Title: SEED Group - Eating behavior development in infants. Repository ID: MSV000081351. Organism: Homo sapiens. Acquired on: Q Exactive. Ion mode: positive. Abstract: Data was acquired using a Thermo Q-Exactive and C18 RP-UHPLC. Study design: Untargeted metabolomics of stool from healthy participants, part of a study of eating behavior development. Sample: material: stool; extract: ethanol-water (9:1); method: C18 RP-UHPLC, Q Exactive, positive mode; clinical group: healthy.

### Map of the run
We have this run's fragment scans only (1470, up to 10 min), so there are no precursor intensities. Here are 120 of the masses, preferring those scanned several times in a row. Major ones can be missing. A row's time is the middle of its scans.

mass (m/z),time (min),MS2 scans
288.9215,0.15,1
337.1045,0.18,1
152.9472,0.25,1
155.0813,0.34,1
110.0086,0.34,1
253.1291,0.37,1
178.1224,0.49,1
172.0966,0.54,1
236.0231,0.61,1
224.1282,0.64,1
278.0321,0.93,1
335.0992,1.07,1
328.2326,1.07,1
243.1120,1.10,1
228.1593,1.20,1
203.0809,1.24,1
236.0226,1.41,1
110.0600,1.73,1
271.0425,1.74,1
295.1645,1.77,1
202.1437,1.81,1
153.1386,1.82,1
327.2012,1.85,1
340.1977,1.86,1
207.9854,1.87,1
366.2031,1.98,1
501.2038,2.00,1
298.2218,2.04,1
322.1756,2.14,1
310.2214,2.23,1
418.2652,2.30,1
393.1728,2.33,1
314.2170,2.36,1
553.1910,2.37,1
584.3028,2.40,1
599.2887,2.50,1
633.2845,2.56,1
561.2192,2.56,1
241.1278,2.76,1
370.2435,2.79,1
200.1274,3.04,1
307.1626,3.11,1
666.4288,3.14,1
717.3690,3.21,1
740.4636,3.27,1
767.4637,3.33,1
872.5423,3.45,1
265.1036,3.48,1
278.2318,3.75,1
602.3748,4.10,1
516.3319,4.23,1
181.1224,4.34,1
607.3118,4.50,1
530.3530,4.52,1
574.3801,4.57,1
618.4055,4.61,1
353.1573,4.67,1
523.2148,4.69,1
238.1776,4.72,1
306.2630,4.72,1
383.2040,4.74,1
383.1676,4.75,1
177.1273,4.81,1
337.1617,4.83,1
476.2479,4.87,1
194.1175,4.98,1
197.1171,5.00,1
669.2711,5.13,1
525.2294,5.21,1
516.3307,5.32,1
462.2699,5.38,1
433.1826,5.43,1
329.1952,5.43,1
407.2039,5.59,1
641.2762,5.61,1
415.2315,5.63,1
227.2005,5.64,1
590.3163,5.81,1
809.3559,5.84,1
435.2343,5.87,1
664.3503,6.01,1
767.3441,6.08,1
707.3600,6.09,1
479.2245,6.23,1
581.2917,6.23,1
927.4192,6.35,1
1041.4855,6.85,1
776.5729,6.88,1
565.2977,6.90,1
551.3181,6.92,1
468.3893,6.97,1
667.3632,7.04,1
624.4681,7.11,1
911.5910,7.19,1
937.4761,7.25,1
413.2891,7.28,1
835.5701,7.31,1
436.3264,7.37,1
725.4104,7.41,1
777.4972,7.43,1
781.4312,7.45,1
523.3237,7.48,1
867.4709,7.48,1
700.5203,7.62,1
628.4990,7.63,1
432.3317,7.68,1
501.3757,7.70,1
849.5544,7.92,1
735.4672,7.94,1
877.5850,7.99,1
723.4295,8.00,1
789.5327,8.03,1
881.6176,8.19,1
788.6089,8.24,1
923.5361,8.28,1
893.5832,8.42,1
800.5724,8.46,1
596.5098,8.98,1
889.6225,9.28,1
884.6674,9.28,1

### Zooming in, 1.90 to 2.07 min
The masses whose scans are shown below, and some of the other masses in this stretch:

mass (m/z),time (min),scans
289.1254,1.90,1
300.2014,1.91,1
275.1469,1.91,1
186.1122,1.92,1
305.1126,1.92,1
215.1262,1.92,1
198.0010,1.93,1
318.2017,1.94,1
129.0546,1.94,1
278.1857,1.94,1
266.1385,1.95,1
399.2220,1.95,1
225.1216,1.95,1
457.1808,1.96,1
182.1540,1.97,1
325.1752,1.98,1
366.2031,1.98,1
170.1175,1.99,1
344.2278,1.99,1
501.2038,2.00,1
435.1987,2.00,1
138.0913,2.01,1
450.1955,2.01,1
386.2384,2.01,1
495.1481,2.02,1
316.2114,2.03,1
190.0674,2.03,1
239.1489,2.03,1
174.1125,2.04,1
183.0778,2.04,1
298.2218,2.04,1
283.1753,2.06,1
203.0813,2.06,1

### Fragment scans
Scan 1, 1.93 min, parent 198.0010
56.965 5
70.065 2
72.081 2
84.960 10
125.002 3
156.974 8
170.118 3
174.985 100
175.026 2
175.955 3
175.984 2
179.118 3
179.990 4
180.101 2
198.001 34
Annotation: Probably not a sample metabolite as such: calcium adduct ion, CaC5H8N3OS+. Estimated probability 0.62.

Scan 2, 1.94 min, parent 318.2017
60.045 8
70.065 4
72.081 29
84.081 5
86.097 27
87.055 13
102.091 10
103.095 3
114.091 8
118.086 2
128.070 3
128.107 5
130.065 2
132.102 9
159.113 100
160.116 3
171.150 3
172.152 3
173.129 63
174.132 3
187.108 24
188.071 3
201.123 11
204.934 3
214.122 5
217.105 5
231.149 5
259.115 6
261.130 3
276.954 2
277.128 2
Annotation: Likely formula C14H27N3O5 ([M+H]+, ion C14H28N3O5+). Estimated probability 0.98. Class: Carboxylic acids and derivatives.
Chance of each structure for C14H27N3O5 [M+H]+:
  Ser-Val-Ile, CCC(C)C(NC(=O)C(NC(=O)C(N)CO)C(C)C)C(=O)O: 0.20
  Ser-Val-Leu, CC(C)CC(NC(=O)C(NC(=O)C(N)CO)C(C)C)C(=O)O: 0.15
  Ser-Leu-Val, CC(C)CC(NC(=O)C(N)CO)C(=O)NC(C(=O)O)C(C)C: 0.07
  not listed: 0.58
Annotated peaks:
  201.123 = C9H17N2O3+
  187.108 = C8H15N2O3+
  173.129 = C8H17N2O2+
  159.113 = C7H15N2O2+
  132.102 = C6H14NO2+
  128.107 = C7H14NO+
  114.091 = C6H12NO+
  102.091 = C5H12NO+
  87.055 = C3H7N2O+
  86.097 = C5H12N+
  84.081 = C5H10N+
  72.081 = C4H10N+
  60.045 = C2H6NO+

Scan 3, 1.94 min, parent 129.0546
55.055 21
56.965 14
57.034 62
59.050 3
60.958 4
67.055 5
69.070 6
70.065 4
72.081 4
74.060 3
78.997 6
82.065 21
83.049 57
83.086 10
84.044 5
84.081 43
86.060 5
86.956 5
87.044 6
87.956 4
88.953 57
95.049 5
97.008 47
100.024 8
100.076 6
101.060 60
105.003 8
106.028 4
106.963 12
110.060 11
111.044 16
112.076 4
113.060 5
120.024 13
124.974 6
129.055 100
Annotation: Neutral losses: H2O to 111.044, CO to 101.060, CH2O2 to 83.049, C2H2O3 to 55.055. By mass alone: 101.060 C5H9O2+, 87.044 C4H7O2+, 84.044 C4H6NO+, 83.049 C5H7O+, 69.070 C5H9+, 67.055 C5H7+, 57.034 C3H5O+, 55.055 C4H7+. No confident formula. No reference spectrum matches.

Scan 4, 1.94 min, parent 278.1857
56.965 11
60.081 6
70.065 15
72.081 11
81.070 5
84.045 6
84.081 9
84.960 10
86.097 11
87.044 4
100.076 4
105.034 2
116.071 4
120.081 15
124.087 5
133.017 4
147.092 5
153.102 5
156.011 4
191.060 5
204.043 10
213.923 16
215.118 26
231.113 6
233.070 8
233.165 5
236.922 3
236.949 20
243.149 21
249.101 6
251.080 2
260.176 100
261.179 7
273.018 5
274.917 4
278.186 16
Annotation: Ion formula probably C15H24N3O2+. Estimated probability 0.83.
Annotated peaks:
  278.186 = precursor
  260.176 = C15H22N3O+ (loss of H2O)
  243.149 = C15H19N2O+ (loss of H2O + NH3)
  233.165 = C14H21N2O+ (loss of CH3NO)
  215.118 = C13H15N2O+
  153.102 = C8H13N2O+
  147.092 = C9H11N2+
  124.087 = C6H10N3+
  120.081 = C8H10N+
  116.071 = C5H10NO2+
  100.076 = C5H10NO+
  87.044 = C4H7O2+
  86.097 = C5H12N+
  84.081 = C5H10N+
  84.045 = C4H6NO+
  81.070 = C6H9+
  72.081 = C4H10N+
  70.065 = C4H8N+
  60.081 = C3H10N+

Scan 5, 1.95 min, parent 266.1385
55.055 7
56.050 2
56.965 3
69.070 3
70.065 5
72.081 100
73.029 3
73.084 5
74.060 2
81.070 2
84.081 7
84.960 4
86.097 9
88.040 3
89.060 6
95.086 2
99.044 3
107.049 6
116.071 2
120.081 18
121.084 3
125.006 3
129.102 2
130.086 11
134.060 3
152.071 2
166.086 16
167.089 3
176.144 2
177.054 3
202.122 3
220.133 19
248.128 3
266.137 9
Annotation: The ion is C14H20NO4+. Estimated probability 1.00. Class: Carboxylic acids and derivatives.
Annotated peaks:
  266.137 = precursor
  220.133 = C13H18NO2+ (loss of CH2O2)
  166.086 = C9H12NO2+
  130.086 = C6H12NO2+
  120.081 = C8H10N+
  107.049 = C7H7O+
  86.097 = C5H12N+
  84.081 = C5H10N+
  72.081 = C4H10N+
  70.065 = C4H8N+
  55.055 = C4H7+

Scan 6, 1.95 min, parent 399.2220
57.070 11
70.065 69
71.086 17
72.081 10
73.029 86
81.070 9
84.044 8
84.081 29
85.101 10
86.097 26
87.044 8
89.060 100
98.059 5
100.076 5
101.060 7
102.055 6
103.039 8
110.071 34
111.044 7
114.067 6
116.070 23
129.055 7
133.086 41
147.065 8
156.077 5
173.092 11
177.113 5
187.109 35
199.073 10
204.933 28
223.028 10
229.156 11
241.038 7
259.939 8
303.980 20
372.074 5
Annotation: By mass alone: 129.055 C6H9O3+, 116.070 C5H10NO2+, 110.071 C5H8N3+, 103.039 C4H7O3+, 102.055 C4H8NO2+, 101.060 C5H9O2+, 89.060 C4H9O2+, 87.044 C4H7O2+, 86.097 C5H12N+, 85.101 C6H13+, 84.081 C5H10N+, 84.044 C4H6NO+, 81.070 C6H9+, 73.029 C3H5O2+, 72.081 C4H10N+, 71.086 C5H11+, 70.065 C4H8N+, 57.070 C4H9+. Possible markers: 110.071 (histidine immonium), 89.060 (polyethylene glycol unit), 86.097 (leucine or isoleucine immonium). No confident formula. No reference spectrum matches.

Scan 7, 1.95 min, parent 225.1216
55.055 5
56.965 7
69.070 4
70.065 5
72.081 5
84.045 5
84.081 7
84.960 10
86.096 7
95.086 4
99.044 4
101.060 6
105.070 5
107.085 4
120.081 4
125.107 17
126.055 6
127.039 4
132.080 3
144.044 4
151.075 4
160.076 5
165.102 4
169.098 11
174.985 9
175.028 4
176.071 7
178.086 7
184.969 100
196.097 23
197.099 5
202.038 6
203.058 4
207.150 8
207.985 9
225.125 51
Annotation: Ion formula probably C9H18N2NaO3+. This ion alone may not settle the call.

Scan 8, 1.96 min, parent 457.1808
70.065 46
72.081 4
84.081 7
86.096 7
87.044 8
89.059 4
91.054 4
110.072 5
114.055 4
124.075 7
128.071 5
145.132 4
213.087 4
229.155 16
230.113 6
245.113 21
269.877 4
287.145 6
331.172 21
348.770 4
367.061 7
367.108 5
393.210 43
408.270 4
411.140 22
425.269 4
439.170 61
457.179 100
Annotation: Neutral losses: H2O to 439.170, C2H6O to 411.140. By mass alone: 128.071 C6H10NO2+, 114.055 C5H8NO2+, 91.054 C7H7+, 89.059 C4H9O2+, 87.044 C4H7O2+, 86.096 C5H12N+, 84.081 C5H10N+, 72.081 C4H10N+, 70.065 C4H8N+. Possible markers: 70.065 (proline immonium). No confident formula. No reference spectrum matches.

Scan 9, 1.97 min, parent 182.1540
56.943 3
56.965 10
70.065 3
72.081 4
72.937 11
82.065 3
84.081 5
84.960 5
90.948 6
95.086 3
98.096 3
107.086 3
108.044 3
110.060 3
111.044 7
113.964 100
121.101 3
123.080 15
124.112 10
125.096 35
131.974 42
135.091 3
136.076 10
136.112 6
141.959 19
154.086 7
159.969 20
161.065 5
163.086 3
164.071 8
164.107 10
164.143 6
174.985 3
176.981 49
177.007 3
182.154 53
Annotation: Ion formula probably C11H20NO+. May be an in-source fragment. Some main peaks are unassigned, so the spectrum may be mixed.

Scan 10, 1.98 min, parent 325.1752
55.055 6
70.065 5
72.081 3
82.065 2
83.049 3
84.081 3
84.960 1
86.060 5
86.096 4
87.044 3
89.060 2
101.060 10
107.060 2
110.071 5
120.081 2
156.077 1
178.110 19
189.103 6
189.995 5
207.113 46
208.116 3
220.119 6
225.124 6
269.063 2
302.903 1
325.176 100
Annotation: Ion formula probably C16H25N2O5+. This scan alone may not settle the call. Estimated probability 0.89.
Annotated peaks:
  325.176 = precursor
  225.124 = C11H17N2O3+
  207.113 = C11H15N2O2+
  189.103 = C11H13N2O+
  178.110 = C10H14N2O+•
  101.060 = C5H9O2+
  89.060 = C4H9O2+
  87.044 = C4H7O2+
  86.096 = C5H12N+
  86.060 = C4H8NO+
  84.081 = C5H10N+
  83.049 = C5H7O+
  72.081 = C4H10N+
  70.065 = C4H8N+
  55.055 = C4H7+

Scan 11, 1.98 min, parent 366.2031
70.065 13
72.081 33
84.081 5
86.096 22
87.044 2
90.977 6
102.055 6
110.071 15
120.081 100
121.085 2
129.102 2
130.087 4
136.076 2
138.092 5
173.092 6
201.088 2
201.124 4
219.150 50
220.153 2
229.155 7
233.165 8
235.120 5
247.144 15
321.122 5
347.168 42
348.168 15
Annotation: Tentatively Thr-Phe-Val, CC(C)C(NC(=O)C(Cc1ccccc1)NC(=O)C(N)C(C)O)C(=O)O or a related isomer (C18H27N3O5, [M+H]+). Estimated probability 0.51.
Annotated peaks:
  348.168 = C18H24N2O5+•
  247.144 = C14H19N2O2+
  233.165 = C14H21N2O+
  229.155 = C11H21N2O3+
  219.150 = C13H19N2O+
  201.124 = C9H17N2O3+
  173.092 = C7H13N2O3+
  138.092 = C8H12NO+
  130.087 = C6H12NO2+
  120.081 = C8H10N+
  110.071 = C5H8N3+
  102.055 = C4H8NO2+
  86.096 = C5H12N+
  84.081 = C5H10N+
  72.081 = C4H10N+
  70.065 = C4H8N+

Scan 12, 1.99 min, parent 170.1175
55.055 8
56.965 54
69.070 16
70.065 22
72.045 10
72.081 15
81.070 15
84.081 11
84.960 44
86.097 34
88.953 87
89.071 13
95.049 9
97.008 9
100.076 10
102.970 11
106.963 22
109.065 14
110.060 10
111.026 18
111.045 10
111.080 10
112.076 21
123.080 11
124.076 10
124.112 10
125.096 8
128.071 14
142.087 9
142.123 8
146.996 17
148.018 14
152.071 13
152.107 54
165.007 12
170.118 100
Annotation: Likely formula C9H15NO2 ([M+H]+, ion C9H16NO2+).

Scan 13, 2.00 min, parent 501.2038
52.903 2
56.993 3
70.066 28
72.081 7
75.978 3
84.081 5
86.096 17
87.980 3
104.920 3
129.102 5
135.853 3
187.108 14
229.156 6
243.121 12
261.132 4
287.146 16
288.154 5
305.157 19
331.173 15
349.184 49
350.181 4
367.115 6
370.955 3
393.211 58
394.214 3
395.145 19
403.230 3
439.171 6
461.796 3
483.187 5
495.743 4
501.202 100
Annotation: By mass alone: 86.096 C5H12N+, 84.081 C5H10N+, 72.081 C4H10N+, 70.066 C4H8N+. Possible markers: 86.096 (leucine or isoleucine immonium), 70.066 (proline immonium). No confident formula. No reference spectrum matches.

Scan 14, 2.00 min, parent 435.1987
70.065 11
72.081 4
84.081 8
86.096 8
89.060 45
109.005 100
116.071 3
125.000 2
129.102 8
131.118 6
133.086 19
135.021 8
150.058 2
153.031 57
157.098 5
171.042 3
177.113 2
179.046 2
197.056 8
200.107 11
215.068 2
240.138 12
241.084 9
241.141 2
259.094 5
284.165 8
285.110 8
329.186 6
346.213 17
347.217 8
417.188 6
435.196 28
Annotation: By mass alone: 131.118 C6H15N2O+, 89.060 C4H9O2+, 86.096 C5H12N+, 84.081 C5H10N+, 70.065 C4H8N+. Possible markers: 89.060 (polyethylene glycol unit). No confident formula. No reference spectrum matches.

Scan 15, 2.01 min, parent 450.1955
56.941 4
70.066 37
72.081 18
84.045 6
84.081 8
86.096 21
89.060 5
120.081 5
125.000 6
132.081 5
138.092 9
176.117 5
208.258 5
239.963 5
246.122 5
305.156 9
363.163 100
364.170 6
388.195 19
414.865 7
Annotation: By mass alone: 138.092 C8H12NO+, 89.060 C4H9O2+, 86.096 C5H12N+, 84.081 C5H10N+, 84.045 C4H6NO+, 72.081 C4H10N+, 70.066 C4H8N+. Possible markers: 86.096 (leucine or isoleucine immonium), 70.066 (proline immonium). No confident formula. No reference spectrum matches.

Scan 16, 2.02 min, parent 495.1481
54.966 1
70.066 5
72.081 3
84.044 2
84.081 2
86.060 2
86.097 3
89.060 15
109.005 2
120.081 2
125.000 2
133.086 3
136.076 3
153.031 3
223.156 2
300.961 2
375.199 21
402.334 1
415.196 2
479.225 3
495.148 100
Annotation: By mass alone: 120.081 C8H10N+, 89.060 C4H9O2+, 86.097 C5H12N+, 86.060 C4H8NO+, 84.081 C5H10N+, 84.044 C4H6NO+, 72.081 C4H10N+, 70.066 C4H8N+. Possible markers: 89.060 (polyethylene glycol unit), 86.097 (leucine or isoleucine immonium), 70.066 (proline immonium). No confident formula. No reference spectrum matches.

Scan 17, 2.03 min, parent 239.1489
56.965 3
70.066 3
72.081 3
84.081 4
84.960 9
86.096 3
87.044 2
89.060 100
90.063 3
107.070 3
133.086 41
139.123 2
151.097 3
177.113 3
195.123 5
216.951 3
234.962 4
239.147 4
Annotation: [M+H]+ of C10H22O6, probably pentaethylene glycol, OCCOCCOCCOCCOCCO. Estimated probability 0.85. Class: Organooxygen compounds.
Chance of each structure for C10H22O6 [M+H]+:
  pentaethylene glycol, OCCOCCOCCOCCOCCO: 0.85
  not listed: 0.15
Annotated peaks:
  239.147 = precursor
  195.123 = C8H19O5+ (loss of C2H4O)
  89.060 = C4H9O2+ (piece *CCOCCO)

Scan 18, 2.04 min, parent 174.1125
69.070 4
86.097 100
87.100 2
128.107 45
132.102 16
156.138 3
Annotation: Tentatively N-acetyl-l-leucine, CC(=O)NC(CC(C)C)C(=O)O or a related isomer (C8H15NO3, [M+H]+). Estimated probability 0.64. Class: Carboxylic acids and derivatives.
Annotated peaks:
  132.102 = C6H14NO2+ (loss of C2H2O)
  128.107 = C7H14NO+ (loss of CH2O2)
  86.097 = C5H12N+ (loss of C3H4O3)
  69.070 = C5H9+

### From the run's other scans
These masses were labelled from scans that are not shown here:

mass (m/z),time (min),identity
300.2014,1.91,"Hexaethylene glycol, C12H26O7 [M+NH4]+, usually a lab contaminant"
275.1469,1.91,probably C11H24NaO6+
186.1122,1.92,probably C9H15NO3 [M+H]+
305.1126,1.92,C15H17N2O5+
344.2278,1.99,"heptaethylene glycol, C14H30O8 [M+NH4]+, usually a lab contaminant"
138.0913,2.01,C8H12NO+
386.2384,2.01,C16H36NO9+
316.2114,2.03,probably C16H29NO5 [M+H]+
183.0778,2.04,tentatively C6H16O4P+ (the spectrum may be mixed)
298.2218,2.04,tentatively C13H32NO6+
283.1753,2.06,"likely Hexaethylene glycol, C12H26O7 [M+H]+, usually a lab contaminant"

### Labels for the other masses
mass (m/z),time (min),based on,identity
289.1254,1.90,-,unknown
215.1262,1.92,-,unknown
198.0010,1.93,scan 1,probably a calcium adduct ion
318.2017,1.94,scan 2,probably C14H27N3O5 [M+H]+
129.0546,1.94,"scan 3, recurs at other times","unknown (perhaps background, or a peak's tail)"
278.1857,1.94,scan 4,tentatively C15H24N3O2+
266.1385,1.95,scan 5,C14H20NO4+
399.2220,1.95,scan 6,unknown
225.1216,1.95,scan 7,tentatively C9H18N2NaO3+
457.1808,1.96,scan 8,unknown
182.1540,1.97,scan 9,tentatively C11H20NO+ (the spectrum may be mixed)
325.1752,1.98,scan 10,tentatively C16H25N2O5+
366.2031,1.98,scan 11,"tentatively Thr-Phe-Val or an isomer, C18H27N3O5 [M+H]+"
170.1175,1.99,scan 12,probably C9H15NO2 [M+H]+
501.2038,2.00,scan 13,unknown
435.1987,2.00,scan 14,unknown
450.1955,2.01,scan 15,unknown
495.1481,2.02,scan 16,unknown
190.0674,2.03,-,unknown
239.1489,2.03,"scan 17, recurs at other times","likely pentaethylene glycol, C10H22O6 [M+H]+, usually a lab contaminant (perhaps background, or a peak's tail)"
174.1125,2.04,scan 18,"tentatively N-acetyl-l-leucine or an isomer, C8H15NO3 [M+H]+"
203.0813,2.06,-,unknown